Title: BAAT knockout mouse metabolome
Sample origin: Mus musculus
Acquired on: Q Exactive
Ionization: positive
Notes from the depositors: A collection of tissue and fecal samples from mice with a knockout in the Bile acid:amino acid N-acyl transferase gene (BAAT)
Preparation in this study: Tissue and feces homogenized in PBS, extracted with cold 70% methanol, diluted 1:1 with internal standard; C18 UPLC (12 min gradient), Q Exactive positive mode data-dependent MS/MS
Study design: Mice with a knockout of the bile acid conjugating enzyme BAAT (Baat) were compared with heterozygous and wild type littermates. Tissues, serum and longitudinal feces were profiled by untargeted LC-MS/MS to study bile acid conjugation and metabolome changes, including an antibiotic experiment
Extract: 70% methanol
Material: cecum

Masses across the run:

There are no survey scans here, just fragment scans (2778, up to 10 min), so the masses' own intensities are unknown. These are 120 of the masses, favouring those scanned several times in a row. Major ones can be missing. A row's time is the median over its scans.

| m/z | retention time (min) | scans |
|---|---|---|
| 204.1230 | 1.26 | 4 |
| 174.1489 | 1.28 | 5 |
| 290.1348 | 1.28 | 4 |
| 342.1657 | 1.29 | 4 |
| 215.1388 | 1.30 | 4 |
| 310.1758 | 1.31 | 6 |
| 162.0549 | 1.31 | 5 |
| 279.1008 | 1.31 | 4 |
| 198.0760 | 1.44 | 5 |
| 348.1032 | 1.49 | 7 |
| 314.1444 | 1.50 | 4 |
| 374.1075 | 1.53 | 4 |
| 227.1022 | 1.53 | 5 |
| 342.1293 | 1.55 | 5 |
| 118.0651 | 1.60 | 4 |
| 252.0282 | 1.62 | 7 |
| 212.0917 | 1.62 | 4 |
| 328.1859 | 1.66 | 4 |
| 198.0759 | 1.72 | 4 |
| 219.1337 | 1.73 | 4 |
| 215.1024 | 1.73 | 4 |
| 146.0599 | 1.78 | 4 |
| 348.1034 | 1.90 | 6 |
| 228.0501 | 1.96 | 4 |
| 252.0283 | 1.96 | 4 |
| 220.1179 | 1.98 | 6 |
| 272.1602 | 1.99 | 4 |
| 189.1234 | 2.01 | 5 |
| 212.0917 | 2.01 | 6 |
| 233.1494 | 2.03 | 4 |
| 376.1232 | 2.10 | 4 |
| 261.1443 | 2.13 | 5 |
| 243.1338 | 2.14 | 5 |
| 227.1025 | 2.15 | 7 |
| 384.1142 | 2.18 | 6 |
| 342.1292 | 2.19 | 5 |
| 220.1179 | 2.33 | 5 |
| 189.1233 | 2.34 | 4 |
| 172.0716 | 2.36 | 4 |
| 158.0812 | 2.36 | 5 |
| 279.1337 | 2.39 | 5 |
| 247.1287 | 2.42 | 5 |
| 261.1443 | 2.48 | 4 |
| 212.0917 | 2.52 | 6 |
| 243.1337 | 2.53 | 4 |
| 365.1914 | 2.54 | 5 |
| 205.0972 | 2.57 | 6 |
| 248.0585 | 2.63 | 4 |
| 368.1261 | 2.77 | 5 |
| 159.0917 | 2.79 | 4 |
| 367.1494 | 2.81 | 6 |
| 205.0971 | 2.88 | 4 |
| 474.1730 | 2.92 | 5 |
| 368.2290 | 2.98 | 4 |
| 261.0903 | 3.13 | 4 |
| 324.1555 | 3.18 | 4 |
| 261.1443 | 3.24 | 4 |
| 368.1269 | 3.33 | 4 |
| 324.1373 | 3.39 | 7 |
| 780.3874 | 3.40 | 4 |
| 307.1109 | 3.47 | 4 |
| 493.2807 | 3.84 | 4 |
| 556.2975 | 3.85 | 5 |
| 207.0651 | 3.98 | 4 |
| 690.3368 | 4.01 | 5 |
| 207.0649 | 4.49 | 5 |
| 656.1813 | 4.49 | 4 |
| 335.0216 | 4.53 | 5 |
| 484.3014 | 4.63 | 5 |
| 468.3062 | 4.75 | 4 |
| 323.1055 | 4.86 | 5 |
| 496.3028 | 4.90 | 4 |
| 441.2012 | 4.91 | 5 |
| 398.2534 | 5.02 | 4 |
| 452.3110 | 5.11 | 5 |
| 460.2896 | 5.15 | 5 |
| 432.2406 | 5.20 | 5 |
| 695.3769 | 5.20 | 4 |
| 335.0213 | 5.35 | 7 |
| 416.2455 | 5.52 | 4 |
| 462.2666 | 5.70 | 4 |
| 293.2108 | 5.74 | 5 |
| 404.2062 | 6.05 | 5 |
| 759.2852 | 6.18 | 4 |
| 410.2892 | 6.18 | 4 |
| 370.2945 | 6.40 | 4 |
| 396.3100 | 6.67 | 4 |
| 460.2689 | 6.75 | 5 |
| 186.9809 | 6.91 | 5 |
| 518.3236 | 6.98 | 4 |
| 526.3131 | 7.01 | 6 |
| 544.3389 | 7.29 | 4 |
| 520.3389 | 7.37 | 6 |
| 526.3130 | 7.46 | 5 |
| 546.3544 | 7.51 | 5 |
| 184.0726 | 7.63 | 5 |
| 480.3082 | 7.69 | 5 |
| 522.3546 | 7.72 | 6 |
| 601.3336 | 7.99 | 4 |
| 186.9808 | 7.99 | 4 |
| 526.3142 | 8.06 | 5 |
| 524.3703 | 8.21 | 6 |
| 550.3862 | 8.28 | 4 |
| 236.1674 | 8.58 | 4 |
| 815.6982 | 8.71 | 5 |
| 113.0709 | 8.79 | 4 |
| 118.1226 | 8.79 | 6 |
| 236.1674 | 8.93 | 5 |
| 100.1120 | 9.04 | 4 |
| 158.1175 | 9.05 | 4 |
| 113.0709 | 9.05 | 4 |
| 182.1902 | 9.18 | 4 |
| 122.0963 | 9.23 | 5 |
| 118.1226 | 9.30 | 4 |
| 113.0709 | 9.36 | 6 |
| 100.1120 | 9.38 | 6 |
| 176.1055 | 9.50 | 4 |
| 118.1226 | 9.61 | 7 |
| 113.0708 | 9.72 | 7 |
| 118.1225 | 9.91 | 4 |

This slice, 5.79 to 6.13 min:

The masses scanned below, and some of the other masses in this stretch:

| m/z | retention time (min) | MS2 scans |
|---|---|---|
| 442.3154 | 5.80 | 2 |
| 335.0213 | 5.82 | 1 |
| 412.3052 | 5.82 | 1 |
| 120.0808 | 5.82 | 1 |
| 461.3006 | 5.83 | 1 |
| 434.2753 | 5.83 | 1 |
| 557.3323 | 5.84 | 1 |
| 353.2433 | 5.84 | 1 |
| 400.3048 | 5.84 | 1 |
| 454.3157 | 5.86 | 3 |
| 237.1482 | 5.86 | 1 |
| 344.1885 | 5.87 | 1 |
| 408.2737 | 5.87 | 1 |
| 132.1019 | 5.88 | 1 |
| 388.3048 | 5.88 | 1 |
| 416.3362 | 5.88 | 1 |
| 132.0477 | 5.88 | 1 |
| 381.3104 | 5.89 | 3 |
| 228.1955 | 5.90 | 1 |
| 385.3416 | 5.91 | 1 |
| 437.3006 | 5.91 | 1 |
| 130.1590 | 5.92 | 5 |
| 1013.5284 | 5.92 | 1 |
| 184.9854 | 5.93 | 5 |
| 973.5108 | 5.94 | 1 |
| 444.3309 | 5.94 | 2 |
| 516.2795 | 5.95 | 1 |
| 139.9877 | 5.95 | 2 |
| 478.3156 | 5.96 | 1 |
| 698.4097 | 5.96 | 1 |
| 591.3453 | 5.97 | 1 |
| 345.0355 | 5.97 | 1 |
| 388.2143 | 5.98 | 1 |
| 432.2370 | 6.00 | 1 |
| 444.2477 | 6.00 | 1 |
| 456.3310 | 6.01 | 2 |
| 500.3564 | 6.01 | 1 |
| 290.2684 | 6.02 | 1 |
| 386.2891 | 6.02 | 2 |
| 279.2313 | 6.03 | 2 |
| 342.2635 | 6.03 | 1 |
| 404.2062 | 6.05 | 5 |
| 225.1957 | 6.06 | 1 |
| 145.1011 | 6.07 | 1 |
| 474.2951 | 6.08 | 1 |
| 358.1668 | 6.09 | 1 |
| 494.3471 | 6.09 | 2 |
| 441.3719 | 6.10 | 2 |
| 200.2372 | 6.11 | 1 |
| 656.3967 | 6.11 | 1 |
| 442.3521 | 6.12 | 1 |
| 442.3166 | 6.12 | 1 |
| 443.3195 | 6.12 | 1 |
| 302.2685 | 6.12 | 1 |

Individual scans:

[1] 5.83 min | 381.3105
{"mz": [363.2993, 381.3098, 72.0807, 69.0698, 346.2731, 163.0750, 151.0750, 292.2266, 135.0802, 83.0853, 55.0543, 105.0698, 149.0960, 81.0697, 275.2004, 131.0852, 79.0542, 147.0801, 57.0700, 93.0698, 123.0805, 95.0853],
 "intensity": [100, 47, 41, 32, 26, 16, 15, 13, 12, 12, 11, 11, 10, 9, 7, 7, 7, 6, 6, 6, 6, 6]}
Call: Best ion formula, uncertain: C22H41N2O3+. Confidence 0.56.
Peak assignments:
55.0543 C4H7+
57.0700 C4H9+
69.0698 C5H9+
72.0807 C4H10N+
79.0542 C6H7+
81.0697 C6H9+
83.0853 C6H11+
93.0698 C7H9+
95.0853 C7H11+
105.0698 C8H9+
123.0805 C8H11O+
131.0852 C10H11+
135.0802 C9H11O+
147.0801 C10H11O+
149.0960 C10H13O+
151.0750 C9H11O2+
163.0750 C10H11O2+
292.2266 C18H30NO2+ loss of C4H11NO
346.2731 C22H36NO2+ loss of H2O + NH3
363.2993 C22H39N2O2+ loss of H2O
381.3098 C22H41N2O3+ precursor

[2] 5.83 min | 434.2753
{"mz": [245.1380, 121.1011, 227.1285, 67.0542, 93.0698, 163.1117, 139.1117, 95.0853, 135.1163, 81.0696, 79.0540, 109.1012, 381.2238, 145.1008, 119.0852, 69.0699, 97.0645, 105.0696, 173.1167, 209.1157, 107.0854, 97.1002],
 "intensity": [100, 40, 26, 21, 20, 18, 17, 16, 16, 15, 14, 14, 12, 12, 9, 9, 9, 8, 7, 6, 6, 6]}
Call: Likely formula C21H36O8 ([M+NH4]+, ion C21H40NO8+). Confidence 0.93.
Peak assignments:
67.0542 C5H7+
69.0699 C5H9+
79.0540 C6H7+
81.0696 C6H9+
93.0698 C7H9+
95.0853 C7H11+
97.0645 C6H9O+
97.1002 C7H13+
105.0696 C8H9+
107.0854 C8H11+
109.1012 C8H13+
119.0852 C9H11+
121.1011 C9H13+
135.1163 C10H15+
139.1117 C9H15O+
145.1008 C11H13+
163.1117 C11H15O+
173.1167 C9H17O3+
227.1285 C12H19O4+
245.1380 C12H21O5+

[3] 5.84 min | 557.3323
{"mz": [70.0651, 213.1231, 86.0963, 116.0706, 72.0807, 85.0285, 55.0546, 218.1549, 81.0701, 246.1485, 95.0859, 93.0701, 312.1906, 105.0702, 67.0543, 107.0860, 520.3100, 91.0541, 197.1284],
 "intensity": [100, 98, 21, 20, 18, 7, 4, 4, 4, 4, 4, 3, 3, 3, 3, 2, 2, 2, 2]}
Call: Composition C30H45N4O6+; not identified further. Confidence 0.93.
Peak assignments:
55.0546 C4H7+
70.0651 C4H8N+
72.0807 C4H10N+
85.0285 C4H5O2+
86.0963 C5H12N+
116.0706 C5H10NO2+
213.1231 C10H17N2O3+

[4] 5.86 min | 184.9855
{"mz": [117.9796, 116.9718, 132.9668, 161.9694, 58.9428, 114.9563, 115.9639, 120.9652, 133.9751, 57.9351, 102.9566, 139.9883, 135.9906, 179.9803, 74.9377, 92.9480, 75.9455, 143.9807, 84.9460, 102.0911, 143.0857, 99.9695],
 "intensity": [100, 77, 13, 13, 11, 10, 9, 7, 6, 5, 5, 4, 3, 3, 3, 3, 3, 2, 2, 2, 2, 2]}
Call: Likely inorganic or metal-containing ion. Confidence 0.80.

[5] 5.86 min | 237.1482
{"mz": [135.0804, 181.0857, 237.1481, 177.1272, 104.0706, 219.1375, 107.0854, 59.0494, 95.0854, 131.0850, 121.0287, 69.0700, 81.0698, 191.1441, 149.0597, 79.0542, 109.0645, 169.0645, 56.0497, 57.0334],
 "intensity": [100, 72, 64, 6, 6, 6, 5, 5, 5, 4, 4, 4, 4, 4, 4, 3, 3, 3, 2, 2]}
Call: Composition C14H21O3+; not identified further. Confidence 1.00.
Peak assignments:
59.0494 C3H7O+
95.0854 C7H11+
107.0854 C8H11+
121.0287 C7H5O2+
131.0850 C10H11+
135.0804 C9H11O+
177.1272 C12H17O+ loss of C2H4O2
181.0857 C10H13O3+ loss of C4H8
219.1375 C14H19O2+ loss of H2O
237.1481 C14H21O3+ precursor

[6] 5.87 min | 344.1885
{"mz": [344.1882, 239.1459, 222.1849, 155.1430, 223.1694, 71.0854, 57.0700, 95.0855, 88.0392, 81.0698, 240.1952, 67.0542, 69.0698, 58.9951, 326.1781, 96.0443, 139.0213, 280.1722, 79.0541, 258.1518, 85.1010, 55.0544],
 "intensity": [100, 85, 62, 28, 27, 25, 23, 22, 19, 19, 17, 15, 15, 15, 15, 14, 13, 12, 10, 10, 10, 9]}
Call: Likely formula C17H29NO4S ([M+H]+, ion C17H30NO4S+). Confidence 0.76.
Peak assignments:
55.0544 C4H7+
57.0700 C4H9+
58.9951 C2H3S+
67.0542 C5H7+
69.0698 C5H9+
71.0854 C5H11+
79.0541 C6H7+
81.0698 C6H9+
85.1010 C6H13+
88.0392 C3H6NO2+
95.0855 C7H11+
96.0443 C5H6NO+
139.0213 C7H7OS+
155.1430 C10H19O+
222.1849 C14H24NO+
223.1694 C14H23O2+
239.1459 C14H23OS+
240.1952 C14H26NO2+
258.1518 C13H24NO2S+ loss of C4H6O2
280.1722 C16H26NOS+ loss of CH2O2 + H2O
326.1781 C17H28NO3S+ loss of H2O
344.1882 C17H30NO4S+ precursor

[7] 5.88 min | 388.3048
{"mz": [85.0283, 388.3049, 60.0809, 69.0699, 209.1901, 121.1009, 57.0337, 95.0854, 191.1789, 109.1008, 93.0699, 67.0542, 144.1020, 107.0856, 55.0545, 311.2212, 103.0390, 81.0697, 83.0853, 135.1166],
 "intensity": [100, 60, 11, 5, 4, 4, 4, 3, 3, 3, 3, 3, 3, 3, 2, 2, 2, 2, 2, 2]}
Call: Lipid: CAR 14:0;O (C21H41NO5, [M+H]+). The places of the oxygens and of any double bond are not determined.
Peak assignments:
60.0809 C3H10N+
69.0699 C5H9+
85.0283 C4H5O2+
388.3049 C21H42NO5+ precursor

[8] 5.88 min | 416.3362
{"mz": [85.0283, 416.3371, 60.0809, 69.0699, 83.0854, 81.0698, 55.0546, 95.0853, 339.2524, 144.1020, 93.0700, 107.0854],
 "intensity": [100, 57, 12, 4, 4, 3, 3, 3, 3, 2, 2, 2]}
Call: [M+H]+ of CAR 16:0;O, C23H45NO5 (rule-based lipid annotation). Only the carbons, unsaturation and extra oxygens of the chain are known.
Peak assignments:
60.0809 C3H10N+
69.0699 C5H9+
85.0283 C4H5O2+
416.3371 C23H46NO5+ precursor

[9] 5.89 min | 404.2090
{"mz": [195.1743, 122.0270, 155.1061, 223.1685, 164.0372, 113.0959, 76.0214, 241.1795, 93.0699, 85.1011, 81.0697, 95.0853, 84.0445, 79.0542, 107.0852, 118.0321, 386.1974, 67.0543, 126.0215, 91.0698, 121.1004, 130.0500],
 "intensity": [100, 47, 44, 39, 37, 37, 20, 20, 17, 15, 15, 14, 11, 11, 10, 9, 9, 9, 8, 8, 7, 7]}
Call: Likely formula C19H33NO6S ([M+H]+, ion C19H34NO6S+). Confidence 0.87.
Peak assignments:
67.0543 C5H7+
76.0214 C2H6NS+
79.0542 C6H7+
81.0697 C6H9+
84.0445 C4H6NO+
85.1011 C6H13+
93.0699 C7H9+
95.0853 C7H11+
107.0852 C8H11+
113.0959 C7H13O+
118.0321 C4H8NOS+
121.1004 C9H13+
122.0270 C3H8NO2S+
126.0215 C2H8NO3S+
130.0500 C5H8NO3+
155.1061 C9H15O2+
164.0372 C5H10NO3S+
195.1743 C13H23O+
223.1685 C14H23O2+
241.1795 C14H25O3+

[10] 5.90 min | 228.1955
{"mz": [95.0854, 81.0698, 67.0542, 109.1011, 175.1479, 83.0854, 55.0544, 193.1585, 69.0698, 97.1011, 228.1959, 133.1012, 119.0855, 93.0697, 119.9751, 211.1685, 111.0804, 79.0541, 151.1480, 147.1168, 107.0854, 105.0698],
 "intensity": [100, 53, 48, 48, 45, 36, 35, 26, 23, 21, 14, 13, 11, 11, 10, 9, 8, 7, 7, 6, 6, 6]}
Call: Composition C13H26NO2+; not identified further. Confidence 0.99.
Peak assignments:
55.0544 C4H7+
67.0542 C5H7+
69.0698 C5H9+
79.0541 C6H7+
81.0698 C6H9+
83.0854 C6H11+
93.0697 C7H9+
95.0854 C7H11+
97.1011 C7H13+
105.0698 C8H9+
107.0854 C8H11+
109.1011 C8H13+
111.0804 C7H11O+
119.0855 C9H11+
133.1012 C10H13+
147.1168 C11H15+
151.1480 C11H19+ loss of C2H7NO2
175.1479 C13H19+ loss of 2 H2O + NH3
193.1585 C13H21O+ loss of H2O + NH3
211.1685 C13H23O2+ loss of NH3
228.1959 C13H26NO2+ precursor

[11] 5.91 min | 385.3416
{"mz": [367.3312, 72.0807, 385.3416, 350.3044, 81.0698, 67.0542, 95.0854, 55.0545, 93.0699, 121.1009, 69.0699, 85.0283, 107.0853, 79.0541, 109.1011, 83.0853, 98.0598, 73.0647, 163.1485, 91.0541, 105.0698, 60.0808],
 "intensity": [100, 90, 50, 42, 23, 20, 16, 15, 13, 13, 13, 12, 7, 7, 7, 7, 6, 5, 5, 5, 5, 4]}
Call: Likely formula C22H44N2O3 ([M+H]+, ion C22H45N2O3+). Confidence 0.98.
Peak assignments:
55.0545 C4H7+
60.0808 C3H10N+
67.0542 C5H7+
69.0699 C5H9+
72.0807 C4H10N+
73.0647 C4H9O+
79.0541 C6H7+
81.0698 C6H9+
83.0853 C6H11+
85.0283 C4H5O2+
91.0541 C7H7+
93.0699 C7H9+
95.0854 C7H11+
98.0598 C5H8NO+
105.0698 C8H9+
107.0853 C8H11+
109.1011 C8H13+
121.1009 C9H13+
163.1485 C12H19+
350.3044 C22H40NO2+ loss of H2O + NH3
367.3312 C22H43N2O2+ loss of H2O
385.3416 C22H45N2O3+ precursor

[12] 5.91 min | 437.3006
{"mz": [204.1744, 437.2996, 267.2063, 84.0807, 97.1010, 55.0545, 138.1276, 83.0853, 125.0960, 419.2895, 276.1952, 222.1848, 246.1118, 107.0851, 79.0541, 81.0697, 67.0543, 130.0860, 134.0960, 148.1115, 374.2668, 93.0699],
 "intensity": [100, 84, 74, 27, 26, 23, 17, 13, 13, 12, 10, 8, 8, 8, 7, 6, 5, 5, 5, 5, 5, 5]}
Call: Likely formula C24H40N2O5 ([M+H]+, ion C24H41N2O5+). Confidence 0.89.
Peak assignments:
55.0545 C4H7+
67.0543 C5H7+
79.0541 C6H7+
81.0697 C6H9+
83.0853 C6H11+
84.0807 C5H10N+
93.0699 C7H9+
97.1010 C7H13+
107.0851 C8H11+
125.0960 C8H13O+
130.0860 C6H12NO2+
134.0960 C9H12N+
138.1276 C9H16N+
148.1115 C10H14N+
204.1744 C14H22N+
222.1848 C14H24NO+
267.2063 C15H27N2O2+
276.1952 C17H26NO2+
419.2895 C24H39N2O4+ loss of H2O
437.2996 C24H41N2O5+ precursor

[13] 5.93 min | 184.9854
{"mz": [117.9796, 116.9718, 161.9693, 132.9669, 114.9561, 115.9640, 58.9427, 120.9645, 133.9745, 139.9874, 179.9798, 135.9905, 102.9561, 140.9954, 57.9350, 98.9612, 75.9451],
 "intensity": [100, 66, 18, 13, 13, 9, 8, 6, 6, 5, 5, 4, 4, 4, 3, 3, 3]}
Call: Likely inorganic or metal-containing ion. Confidence 0.80.

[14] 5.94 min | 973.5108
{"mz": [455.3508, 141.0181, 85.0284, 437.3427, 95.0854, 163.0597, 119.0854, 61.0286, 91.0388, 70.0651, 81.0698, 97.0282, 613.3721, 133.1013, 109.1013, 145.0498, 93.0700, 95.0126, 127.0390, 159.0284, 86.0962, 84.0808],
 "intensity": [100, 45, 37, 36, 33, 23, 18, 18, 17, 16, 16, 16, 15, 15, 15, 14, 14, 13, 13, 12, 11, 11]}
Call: Fragments with one fitting formula: 145.0498 C6H9O4+, 141.0181 C6H5O4+, 133.1013 C10H13+, 127.0390 C6H7O3+, 119.0854 C9H11+, 109.1013 C8H13+, 97.0282 C5H5O2+, 95.0854 C7H11+, 95.0126 C5H3O2+, 93.0700 C7H9+, 91.0388 C3H7O3+, 86.0962 C5H12N+, 85.0284 C4H5O2+, 84.0808 C5H10N+, 81.0698 C6H9+, 70.0651 C4H8N+, 61.0286 C2H5O2+. Commonly read as 70.0651 (proline immonium), though other structures fit. No formula scored well. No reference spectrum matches.

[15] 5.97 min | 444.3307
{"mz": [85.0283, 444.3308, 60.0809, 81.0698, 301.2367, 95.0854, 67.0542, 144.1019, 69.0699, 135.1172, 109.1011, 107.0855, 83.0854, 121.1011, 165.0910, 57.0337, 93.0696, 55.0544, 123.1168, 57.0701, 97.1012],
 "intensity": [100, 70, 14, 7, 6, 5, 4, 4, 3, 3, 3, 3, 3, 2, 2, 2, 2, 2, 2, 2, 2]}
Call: CAR 17:1;O2, C24H45NO6, [M+H]+; acylcarnitine by its class-specific fragments.
Peak assignments:
60.0809 C3H10N+
67.0542 C5H7+
81.0698 C6H9+
85.0283 C4H5O2+
95.0854 C7H11+
301.2367 C17H33O4+
444.3308 C24H46NO6+ precursor

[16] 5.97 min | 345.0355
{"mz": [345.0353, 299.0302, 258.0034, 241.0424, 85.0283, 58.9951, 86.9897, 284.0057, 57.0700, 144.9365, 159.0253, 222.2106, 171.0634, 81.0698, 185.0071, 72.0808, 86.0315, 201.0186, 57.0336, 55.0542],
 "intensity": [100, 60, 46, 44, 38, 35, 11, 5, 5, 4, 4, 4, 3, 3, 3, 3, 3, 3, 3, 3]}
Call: Likely formula C16H12N2O3S2 ([M+H]+, ion C16H13N2O3S2+). Confidence 0.95.
Possible structures for C16H12N2O3S2 [M+H]+ (probability):
COc1ccc2c(ccc3nc(C4=NC(C(=O)O)CS4)sc32)c1 (in silico) (0.14)
O=C(O)C1CSC(C2=NC3=CC(C=c4cc(O)ccc4=C3)S2)=N1 (0.03)
something else (0.83)
Peak assignments:
55.0542 C4H7+
57.0336 C3H5O+
58.9951 C2H3S+
85.0283 C4H5O2+
86.9897 C3H3OS+
159.0253 C10H7S+
241.0424 C13H9N2OS+
258.0034 C13H8NOS2+ loss of C3H5NO2
299.0302 C15H11N2OS2+ loss of CH2O2
345.0353 C16H13N2O3S2+ precursor

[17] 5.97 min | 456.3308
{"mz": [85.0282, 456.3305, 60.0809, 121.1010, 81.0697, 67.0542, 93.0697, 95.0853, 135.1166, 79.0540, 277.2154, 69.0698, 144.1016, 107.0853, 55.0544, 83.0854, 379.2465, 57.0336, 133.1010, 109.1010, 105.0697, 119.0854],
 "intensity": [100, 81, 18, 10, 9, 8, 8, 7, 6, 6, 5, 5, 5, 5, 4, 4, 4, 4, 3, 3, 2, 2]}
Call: Level 3: CAR 18:2;O2 | C25H45NO6 | [M+H]+.
Peak assignments:
55.0544 C4H7+
60.0809 C3H10N+
67.0542 C5H7+
69.0698 C5H9+
79.0540 C6H7+
81.0697 C6H9+
83.0854 C6H11+
85.0282 C4H5O2+
93.0697 C7H9+
95.0853 C7H11+
107.0853 C8H11+
121.1010 C9H13+
135.1166 C10H15+
144.1016 C7H14NO2+
277.2154 C18H29O2+
456.3305 C25H46NO6+ precursor

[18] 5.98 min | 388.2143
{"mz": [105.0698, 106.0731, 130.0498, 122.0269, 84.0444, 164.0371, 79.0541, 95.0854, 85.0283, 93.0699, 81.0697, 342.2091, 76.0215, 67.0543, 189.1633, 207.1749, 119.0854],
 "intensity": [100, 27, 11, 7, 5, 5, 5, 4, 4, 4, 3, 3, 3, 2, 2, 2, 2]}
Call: Tentative formulas, best first: C19H34NO5S+, score 0.80. Top candidate: [M+H]+ of C19H33NO5S. Under C19H34NO5S+: assigned product ions: 164.0371 C5H10NO3S+, 130.0498 C5H8NO3+, 122.0269 C3H8NO2S+, 105.0698 C8H9+, 95.0854 C7H11+, 84.0444 C4H6NO+, 79.0541 C6H7+. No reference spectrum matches.

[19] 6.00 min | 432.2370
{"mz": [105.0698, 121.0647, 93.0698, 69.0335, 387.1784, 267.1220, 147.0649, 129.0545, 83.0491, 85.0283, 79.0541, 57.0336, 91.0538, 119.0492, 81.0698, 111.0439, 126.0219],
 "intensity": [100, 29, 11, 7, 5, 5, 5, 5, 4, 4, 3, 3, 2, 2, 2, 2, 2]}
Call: Best ion formula, uncertain: C24H34NO6+. Confidence 0.85.
Peak assignments:
69.0335 C4H5O+
93.0698 C7H9+
105.0698 C8H9+
121.0647 C8H9O+
129.0545 C6H9O3+
147.0649 C6H11O4+
267.1220 C14H19O5+
387.1784 C22H27O6+ loss of C2H7N

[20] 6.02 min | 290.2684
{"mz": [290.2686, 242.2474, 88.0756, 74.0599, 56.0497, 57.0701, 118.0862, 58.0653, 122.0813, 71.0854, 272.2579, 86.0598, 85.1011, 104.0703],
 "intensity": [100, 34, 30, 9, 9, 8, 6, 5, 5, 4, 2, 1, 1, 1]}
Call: Composition C16H36NO3+; not identified further. Confidence 0.99. Likely class: Organonitrogen compounds.
Peak assignments:
56.0497 C3H6N+
57.0701 C4H9+
58.0653 C3H8N+
71.0854 C5H11+
74.0599 C3H8NO+
88.0756 C4H10NO+
118.0862 C5H12NO2+
122.0813 C4H12NO3+
242.2474 C15H32NO+ loss of CH4O2
272.2579 C16H34NO2+ loss of H2O
290.2686 C16H36NO3+ precursor

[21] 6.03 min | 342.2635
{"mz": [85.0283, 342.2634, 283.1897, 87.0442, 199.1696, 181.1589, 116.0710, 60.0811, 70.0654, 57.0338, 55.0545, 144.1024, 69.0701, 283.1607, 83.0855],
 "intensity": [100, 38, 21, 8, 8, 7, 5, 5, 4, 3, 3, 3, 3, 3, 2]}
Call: Fragments are those of a acylcarnitine. Mass fits CAR 12:1, C19H35NO4, as [M+H]+. The chain is known only by its carbons and double bonds.
Peak assignments:
60.0811 C3H10N+
70.0654 C4H8N+
85.0283 C4H5O2+
87.0442 C4H7O2+
116.0710 C5H10NO2+
181.1589 C12H21O+
199.1696 C12H23O2+
283.1897 C16H27O4+ loss of C3H9N
342.2634 C19H36NO4+ precursor

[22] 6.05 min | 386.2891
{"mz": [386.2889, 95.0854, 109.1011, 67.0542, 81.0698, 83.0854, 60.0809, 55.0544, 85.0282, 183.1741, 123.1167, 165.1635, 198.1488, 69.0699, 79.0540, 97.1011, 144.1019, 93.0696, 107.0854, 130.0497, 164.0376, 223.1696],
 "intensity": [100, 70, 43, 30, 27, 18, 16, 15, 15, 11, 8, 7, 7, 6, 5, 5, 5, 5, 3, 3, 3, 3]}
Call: Composition C21H40NO5+; not identified further. Confidence 1.00.
Peak assignments:
55.0544 C4H7+
60.0809 C3H10N+
67.0542 C5H7+
69.0699 C5H9+
79.0540 C6H7+
81.0698 C6H9+
83.0854 C6H11+
85.0282 C4H5O2+
93.0696 C7H9+
95.0854 C7H11+
97.1011 C7H13+
107.0854 C8H11+
109.1011 C8H13+
123.1167 C9H15+
130.0497 C5H8NO3+
144.1019 C7H14NO2+
165.1635 C12H21+
183.1741 C12H23O+
198.1488 C11H20NO2+
223.1696 C14H23O2+
386.2889 C21H40NO5+ precursor

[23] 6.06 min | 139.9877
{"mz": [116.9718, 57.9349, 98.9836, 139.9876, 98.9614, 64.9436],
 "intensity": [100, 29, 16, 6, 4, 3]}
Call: Likely inorganic or metal-containing ion. Confidence 0.80.

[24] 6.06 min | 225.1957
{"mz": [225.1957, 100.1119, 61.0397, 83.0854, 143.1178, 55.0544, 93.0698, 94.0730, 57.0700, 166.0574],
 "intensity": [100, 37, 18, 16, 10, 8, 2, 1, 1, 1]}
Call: Level 2: Dicyclohexylurea | C13H24N2O | [M+H]+ | O=C(NC1CCCCC1)NC1CCCCC1.
Peak assignments:
55.0544 C4H7+
83.0854 C6H11+ from *C1CCCCC1
100.1119 C6H14N+ from *NC1CCCCC1
143.1178 C7H15N2O+ from *NC(=O)NC1CCCCC1
225.1957 C13H25N2O+ precursor

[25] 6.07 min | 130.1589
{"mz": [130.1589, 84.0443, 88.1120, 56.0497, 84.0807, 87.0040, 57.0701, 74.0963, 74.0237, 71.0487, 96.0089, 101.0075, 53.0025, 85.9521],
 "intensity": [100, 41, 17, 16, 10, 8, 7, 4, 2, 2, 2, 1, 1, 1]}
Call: Composition C8H20N+; not identified further.

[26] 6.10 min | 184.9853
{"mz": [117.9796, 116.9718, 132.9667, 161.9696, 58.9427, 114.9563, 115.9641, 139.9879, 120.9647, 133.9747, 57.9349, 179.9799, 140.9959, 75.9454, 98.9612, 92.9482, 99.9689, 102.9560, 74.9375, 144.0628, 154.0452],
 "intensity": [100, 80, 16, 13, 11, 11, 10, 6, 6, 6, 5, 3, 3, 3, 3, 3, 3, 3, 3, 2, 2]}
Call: Likely inorganic or metal-containing ion. Confidence 0.80.

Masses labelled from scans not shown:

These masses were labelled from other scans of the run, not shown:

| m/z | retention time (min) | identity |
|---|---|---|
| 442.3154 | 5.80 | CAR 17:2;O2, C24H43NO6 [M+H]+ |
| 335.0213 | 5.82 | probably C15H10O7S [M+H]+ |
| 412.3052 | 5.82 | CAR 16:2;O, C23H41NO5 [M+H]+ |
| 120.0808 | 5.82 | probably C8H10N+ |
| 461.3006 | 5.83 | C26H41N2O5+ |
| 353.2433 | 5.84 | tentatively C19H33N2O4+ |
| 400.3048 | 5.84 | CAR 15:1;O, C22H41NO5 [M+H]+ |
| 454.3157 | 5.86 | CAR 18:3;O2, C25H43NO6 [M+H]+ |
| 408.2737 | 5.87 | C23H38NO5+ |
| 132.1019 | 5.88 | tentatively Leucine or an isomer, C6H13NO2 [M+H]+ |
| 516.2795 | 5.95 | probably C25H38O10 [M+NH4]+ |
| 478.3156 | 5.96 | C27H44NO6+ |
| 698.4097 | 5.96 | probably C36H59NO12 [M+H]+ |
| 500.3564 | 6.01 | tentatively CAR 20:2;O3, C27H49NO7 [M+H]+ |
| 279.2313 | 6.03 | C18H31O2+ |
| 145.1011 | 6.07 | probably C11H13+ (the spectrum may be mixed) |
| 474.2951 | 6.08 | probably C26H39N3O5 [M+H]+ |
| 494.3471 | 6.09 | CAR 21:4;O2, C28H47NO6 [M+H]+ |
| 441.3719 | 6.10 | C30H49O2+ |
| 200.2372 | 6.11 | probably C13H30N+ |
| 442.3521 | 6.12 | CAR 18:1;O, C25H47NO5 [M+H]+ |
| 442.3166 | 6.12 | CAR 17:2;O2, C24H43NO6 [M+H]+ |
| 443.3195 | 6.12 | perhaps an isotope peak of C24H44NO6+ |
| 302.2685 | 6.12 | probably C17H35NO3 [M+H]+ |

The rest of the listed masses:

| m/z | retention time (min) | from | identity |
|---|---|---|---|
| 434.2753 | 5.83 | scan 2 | probably C21H36O8 [M+NH4]+ |
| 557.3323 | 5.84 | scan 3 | C30H45N4O6+ |
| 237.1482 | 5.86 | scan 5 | C14H21O3+ |
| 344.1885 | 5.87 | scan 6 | probably C17H29NO4S [M+H]+ |
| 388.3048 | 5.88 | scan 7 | CAR 14:0;O, C21H41NO5 [M+H]+ |
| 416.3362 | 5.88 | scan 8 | CAR 16:0;O, C23H45NO5 [M+H]+ |
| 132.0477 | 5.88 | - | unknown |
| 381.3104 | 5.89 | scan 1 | tentatively C22H41N2O3+ |
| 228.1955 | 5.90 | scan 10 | C13H26NO2+ |
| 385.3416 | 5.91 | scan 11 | probably C22H44N2O3 [M+H]+ |
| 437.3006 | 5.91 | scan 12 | probably C24H40N2O5 [M+H]+ |
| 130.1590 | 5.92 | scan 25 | probably C8H20N+ |
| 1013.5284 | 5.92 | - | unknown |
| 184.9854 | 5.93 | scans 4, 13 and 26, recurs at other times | probably an inorganic or metal-containing ion (perhaps background, or a peak's tail) |
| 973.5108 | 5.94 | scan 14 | unknown |
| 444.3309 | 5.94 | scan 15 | CAR 17:1;O2, C24H45NO6 [M+H]+ |
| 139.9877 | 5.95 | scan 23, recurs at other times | probably an inorganic or metal-containing ion (perhaps background, or a peak's tail) |
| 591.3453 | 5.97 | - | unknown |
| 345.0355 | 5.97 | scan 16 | probably C16H12N2O3S2 [M+H]+ |
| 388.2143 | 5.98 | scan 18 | unknown |
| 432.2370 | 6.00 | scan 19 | tentatively C24H34NO6+ |
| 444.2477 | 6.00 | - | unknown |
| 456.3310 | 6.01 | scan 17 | CAR 18:2;O2, C25H45NO6 [M+H]+ |
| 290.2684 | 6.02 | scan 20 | C16H36NO3+ |
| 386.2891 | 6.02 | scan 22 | C21H40NO5+ |
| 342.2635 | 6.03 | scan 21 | CAR 12:1, C19H35NO4 [M+H]+ |
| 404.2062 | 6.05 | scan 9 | probably C19H33NO6S [M+H]+ |
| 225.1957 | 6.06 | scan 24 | putatively Dicyclohexylurea, C13H24N2O [M+H]+, usually a lab contaminant |
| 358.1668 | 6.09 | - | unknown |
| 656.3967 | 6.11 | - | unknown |